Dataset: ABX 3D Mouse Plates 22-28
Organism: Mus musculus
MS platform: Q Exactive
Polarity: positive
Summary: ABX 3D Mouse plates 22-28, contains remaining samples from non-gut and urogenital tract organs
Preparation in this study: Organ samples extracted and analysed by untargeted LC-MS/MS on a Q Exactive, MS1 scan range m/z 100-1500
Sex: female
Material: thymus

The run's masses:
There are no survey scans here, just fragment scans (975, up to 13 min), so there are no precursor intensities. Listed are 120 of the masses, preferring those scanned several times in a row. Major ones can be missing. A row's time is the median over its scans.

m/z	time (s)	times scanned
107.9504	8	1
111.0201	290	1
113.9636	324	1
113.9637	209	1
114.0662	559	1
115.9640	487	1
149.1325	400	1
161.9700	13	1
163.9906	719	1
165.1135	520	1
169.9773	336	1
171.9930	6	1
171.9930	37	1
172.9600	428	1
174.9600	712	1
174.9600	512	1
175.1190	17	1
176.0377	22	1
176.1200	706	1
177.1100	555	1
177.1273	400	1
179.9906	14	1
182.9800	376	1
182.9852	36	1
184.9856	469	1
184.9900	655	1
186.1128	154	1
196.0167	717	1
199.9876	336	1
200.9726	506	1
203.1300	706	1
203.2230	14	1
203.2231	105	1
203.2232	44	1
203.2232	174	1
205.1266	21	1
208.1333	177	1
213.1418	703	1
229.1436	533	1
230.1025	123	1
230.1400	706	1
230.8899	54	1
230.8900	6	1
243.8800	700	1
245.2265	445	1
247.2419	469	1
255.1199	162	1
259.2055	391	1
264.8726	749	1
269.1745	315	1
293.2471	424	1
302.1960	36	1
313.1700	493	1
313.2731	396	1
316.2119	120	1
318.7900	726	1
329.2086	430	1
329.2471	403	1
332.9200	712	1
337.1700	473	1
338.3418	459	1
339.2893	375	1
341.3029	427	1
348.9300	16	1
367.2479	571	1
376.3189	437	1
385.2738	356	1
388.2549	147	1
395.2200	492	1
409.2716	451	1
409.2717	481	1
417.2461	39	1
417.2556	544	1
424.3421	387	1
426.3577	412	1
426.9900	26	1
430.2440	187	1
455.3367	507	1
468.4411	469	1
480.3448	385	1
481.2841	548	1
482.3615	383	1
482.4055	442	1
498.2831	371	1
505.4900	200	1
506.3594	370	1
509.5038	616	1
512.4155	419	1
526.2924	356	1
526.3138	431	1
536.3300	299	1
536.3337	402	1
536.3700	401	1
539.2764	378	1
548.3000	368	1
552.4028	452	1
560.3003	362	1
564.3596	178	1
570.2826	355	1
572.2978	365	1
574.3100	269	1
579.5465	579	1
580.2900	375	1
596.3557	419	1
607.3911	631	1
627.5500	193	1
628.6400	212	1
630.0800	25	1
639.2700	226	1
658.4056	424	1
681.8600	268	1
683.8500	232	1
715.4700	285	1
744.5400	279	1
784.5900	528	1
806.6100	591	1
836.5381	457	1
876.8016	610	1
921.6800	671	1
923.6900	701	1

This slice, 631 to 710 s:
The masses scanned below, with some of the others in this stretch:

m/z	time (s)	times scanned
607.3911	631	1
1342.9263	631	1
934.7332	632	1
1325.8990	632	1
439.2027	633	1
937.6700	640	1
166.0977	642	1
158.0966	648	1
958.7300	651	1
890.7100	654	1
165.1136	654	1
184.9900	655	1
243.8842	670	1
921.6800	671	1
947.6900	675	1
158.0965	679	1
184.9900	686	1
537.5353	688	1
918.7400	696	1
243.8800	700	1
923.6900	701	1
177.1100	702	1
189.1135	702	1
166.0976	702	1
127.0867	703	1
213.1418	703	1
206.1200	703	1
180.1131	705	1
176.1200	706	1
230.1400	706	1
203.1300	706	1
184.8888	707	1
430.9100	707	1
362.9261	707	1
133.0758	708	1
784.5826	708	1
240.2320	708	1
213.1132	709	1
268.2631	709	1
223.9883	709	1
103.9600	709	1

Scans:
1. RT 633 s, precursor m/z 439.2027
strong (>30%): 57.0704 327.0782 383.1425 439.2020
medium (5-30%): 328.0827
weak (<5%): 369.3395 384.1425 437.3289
C26H32O4P+; most likely C26H31O4P as [M+H]+. No structure assigned.
Fragment ions:
- 57.0704 C4H9+
- 327.0782 C18H16O4P+
- 439.2020 C26H32O4P+ (precursor)
Structure candidates for C26H31O4P [M+H]+, most likely first:
- bis(4-tert-butylphenyl) phenyl phosphate, CC(C)(C)c1ccc(OP(=O)(Oc2ccccc2)Oc2ccc(C(C)(C)C)cc2)cc1, p=0.16
- bis(2-tert-butylphenyl) phenyl phosphate, CC(C)(C)c1ccccc1OP(=O)(Oc1ccccc1)Oc1ccccc1C(C)(C)C, p=0.15
- (2,4-ditert-butylphenyl) diphenyl phosphate, CC(C)(C)c1ccc(OP(=O)(Oc2ccccc2)Oc2ccccc2)c(C(C)(C)C)c1, p=0.05
- bis(3-tert-butylphenyl) phenyl phosphate, CC(C)(C)c1cccc(OP(=O)(Oc2ccccc2)Oc2cccc(C(C)(C)C)c2)c1, p=0.03
- something else, p=0.61

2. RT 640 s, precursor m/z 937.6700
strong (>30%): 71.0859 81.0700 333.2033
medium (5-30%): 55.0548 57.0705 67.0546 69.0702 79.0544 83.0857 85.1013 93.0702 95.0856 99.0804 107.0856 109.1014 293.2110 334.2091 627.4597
Fragments with one fitting formula: 109.1014 C8H13+, 107.0856 C8H11+, 99.0804 C6H11O+, 95.0856 C7H11+, 93.0702 C7H9+, 85.1013 C6H13+, 83.0857 C6H11+, 81.0700 C6H9+, 79.0544 C6H7+, 71.0859 C5H11+, 69.0702 C5H9+, 67.0546 C5H7+, 57.0705 C4H9+, 55.0548 C4H7+. No formula scored well. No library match.

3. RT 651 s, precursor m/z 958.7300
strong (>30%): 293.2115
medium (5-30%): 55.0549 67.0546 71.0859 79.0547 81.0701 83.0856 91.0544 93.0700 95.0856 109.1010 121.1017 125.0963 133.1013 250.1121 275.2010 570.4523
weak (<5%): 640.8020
Fragments with one fitting formula: 133.1013 C10H13+, 125.0963 C8H13O+, 121.1017 C9H13+, 109.1010 C8H13+, 95.0856 C7H11+, 93.0700 C7H9+, 91.0544 C7H7+, 83.0856 C6H11+, 81.0701 C6H9+, 79.0547 C6H7+, 71.0859 C5H11+, 67.0546 C5H7+. No formula scored well. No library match.

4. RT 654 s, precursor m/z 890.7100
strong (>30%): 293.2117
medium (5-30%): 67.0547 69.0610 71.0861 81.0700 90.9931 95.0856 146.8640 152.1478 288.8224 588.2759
Fragments with one fitting formula: 95.0856 C7H11+, 81.0700 C6H9+, 71.0861 C5H11+, 67.0547 C5H7+. No formula scored well. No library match.

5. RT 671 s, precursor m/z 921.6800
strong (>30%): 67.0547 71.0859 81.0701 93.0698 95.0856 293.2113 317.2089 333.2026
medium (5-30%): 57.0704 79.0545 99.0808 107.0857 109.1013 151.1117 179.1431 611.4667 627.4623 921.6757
Fragments with one fitting formula: 151.1117 C10H15O+, 109.1013 C8H13+, 107.0857 C8H11+, 99.0808 C6H11O+, 95.0856 C7H11+, 93.0698 C7H9+, 81.0701 C6H9+, 79.0545 C6H7+, 71.0859 C5H11+, 67.0547 C5H7+, 57.0704 C4H9+. No formula scored well. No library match.

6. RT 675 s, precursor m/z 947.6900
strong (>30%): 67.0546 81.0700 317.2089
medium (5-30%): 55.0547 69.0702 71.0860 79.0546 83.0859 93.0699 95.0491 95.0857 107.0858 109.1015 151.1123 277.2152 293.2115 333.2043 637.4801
Fragments with one fitting formula: 151.1123 C10H15O+, 109.1015 C8H13+, 107.0858 C8H11+, 95.0857 C7H11+, 95.0491 C6H7O+, 93.0699 C7H9+, 83.0859 C6H11+, 81.0700 C6H9+, 79.0546 C6H7+, 71.0860 C5H11+, 69.0702 C5H9+, 67.0546 C5H7+, 55.0547 C4H7+. No formula scored well. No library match.

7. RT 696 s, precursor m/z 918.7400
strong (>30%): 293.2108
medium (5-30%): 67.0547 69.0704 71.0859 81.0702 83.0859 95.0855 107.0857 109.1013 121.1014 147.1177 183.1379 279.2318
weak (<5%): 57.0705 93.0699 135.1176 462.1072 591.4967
Ion formula probably C55H100NO9+.
Fragment ions:
- 57.0705 C4H9+
- 67.0547 C5H7+
- 69.0704 C5H9+
- 71.0859 C5H11+
- 81.0702 C6H9+
- 83.0859 C6H11+
- 93.0699 C7H9+
- 95.0855 C7H11+
- 107.0857 C8H11+
- 109.1013 C8H13+
- 121.1014 C9H13+
- 135.1176 C10H15+
- 147.1177 C11H15+
- 183.1379 C11H19O2+
- 279.2318 C18H31O2+
- 293.2108 C18H29O3+
- 591.4967 C37H67O5+

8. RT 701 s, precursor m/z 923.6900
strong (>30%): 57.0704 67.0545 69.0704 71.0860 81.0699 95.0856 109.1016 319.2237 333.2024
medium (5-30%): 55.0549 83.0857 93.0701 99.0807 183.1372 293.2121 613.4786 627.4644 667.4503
Fragments with one fitting formula: 109.1016 C8H13+, 99.0807 C6H11O+, 95.0856 C7H11+, 93.0701 C7H9+, 83.0857 C6H11+, 81.0699 C6H9+, 71.0860 C5H11+, 69.0704 C5H9+, 67.0545 C5H7+, 57.0704 C4H9+. No formula scored well. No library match.

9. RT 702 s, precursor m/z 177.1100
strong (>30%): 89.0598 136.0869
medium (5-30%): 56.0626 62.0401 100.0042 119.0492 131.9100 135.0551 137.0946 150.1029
Possibly a dimer of the ion at 89.0598. No formula scored well. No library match.

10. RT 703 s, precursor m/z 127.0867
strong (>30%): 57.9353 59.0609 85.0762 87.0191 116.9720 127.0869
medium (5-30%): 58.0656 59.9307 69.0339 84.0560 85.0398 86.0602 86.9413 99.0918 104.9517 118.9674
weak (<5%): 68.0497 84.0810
C6H11N2O+; most likely C6H10N2O as [M+H]+. No structure assigned.

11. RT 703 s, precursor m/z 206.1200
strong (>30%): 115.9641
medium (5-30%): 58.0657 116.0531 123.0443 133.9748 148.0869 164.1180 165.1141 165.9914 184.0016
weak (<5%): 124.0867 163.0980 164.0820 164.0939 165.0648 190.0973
Fragments with one fitting formula: 58.0657 C3H8N+. No formula scored well. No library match.

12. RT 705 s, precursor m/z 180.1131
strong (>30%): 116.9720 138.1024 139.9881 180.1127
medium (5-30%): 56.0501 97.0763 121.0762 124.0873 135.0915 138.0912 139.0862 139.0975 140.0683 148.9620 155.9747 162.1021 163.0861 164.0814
Ion formula probably C9H14N3O+.

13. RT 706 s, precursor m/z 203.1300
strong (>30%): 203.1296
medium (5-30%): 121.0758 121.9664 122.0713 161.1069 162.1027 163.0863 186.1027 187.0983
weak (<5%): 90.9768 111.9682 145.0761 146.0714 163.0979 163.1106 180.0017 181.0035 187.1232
Ion formula C11H15N4+; adduct and structure open.
Fragment ions:
- 121.0758 C7H9N2+ loss of C4H6N2
- 122.0713 C6H8N3+ loss of C5H7N
- 145.0761 C9H9N2+ loss of C2H6N2
- 146.0714 C8H8N3+ loss of C3H7N
- 161.1069 C10H13N2+ loss of CH2N2
- 162.1027 C9H12N3+ loss of C2H3N
- 163.0979 C8H11N4+ loss of C3H4
- 163.1106 C9H13N3+•
- 186.1027 C11H12N3+ loss of NH3
- 187.0983 C10H11N4+ loss of CH4
- 203.1296 C11H15N4+ (precursor)

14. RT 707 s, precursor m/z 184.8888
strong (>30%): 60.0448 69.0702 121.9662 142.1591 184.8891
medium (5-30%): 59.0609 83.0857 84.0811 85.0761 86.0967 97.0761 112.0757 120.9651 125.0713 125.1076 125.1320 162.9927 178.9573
No formula scored well. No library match.

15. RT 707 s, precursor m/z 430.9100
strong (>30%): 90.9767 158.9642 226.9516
Likely salt cluster ion.

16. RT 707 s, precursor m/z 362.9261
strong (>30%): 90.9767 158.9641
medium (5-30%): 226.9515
Likely salt cluster ion.

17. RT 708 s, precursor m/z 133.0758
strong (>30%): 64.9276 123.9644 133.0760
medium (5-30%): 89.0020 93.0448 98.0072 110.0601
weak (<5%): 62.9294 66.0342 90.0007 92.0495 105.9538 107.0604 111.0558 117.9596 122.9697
Fragments with one fitting formula: 93.0448 C5H5N2+, 92.0495 C6H6N+, 66.0342 C4H4N+. No formula scored well. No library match.

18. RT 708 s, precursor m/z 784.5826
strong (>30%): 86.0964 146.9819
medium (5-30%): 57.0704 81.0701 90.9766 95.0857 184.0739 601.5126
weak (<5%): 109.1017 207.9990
C42H84NNaO8P+; most likely C42H84NO8P as [M+Na]+. No structure assigned. Likely class: Glycerophospholipids.
Fragment ions:
- 57.0704 C4H9+
- 81.0701 C6H9+
- 86.0964 C5H12N+
- 95.0857 C7H11+
- 109.1017 C8H13+
- 146.9819 C2H5NaO4P+
- 207.9990 C3H8NNaO6P+

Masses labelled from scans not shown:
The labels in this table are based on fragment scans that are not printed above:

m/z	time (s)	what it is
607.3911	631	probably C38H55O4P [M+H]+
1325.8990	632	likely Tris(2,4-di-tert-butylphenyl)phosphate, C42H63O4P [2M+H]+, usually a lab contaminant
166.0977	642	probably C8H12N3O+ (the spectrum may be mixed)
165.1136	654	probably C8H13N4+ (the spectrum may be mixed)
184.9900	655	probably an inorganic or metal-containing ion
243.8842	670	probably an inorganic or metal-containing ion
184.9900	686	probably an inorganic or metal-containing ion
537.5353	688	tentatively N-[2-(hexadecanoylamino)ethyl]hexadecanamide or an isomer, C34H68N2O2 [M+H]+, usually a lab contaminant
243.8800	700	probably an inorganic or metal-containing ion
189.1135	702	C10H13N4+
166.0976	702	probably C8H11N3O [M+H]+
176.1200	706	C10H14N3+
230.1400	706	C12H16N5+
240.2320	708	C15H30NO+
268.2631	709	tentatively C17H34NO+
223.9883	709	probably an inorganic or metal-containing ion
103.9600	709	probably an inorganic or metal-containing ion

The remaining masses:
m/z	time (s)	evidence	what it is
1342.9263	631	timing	probably [2M+NH4]+ of the molecule that gives 1325.8990 (likely Tris(2,4-di-tert-butylphenyl)phosphate), usually a lab contaminant
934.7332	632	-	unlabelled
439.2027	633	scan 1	probably C26H31O4P [M+H]+
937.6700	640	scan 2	unlabelled
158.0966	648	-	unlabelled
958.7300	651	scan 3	unlabelled
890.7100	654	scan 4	unlabelled
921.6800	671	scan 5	unlabelled
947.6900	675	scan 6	unlabelled
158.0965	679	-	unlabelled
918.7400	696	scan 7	tentatively C55H100NO9+
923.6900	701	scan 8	unlabelled
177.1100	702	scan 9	unlabelled
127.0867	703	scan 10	probably C6H10N2O [M+H]+
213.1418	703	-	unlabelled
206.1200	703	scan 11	unlabelled
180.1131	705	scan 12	tentatively C9H14N3O+
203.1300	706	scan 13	C11H15N4+
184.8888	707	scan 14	unlabelled
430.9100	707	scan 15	probably a salt cluster ion
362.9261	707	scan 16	probably a salt cluster ion
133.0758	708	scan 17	unlabelled
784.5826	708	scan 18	probably C42H84NO8P [M+Na]+
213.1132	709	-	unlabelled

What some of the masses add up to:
- At 632 s, 2 masses probably come from one molecule, likely Tris(2,4-di-tert-butylphenyl)phosphate (C42H63O4P), usually a lab contaminant: 1325.8990 [2M+H]+ and 1342.9263 [2M+NH4]+.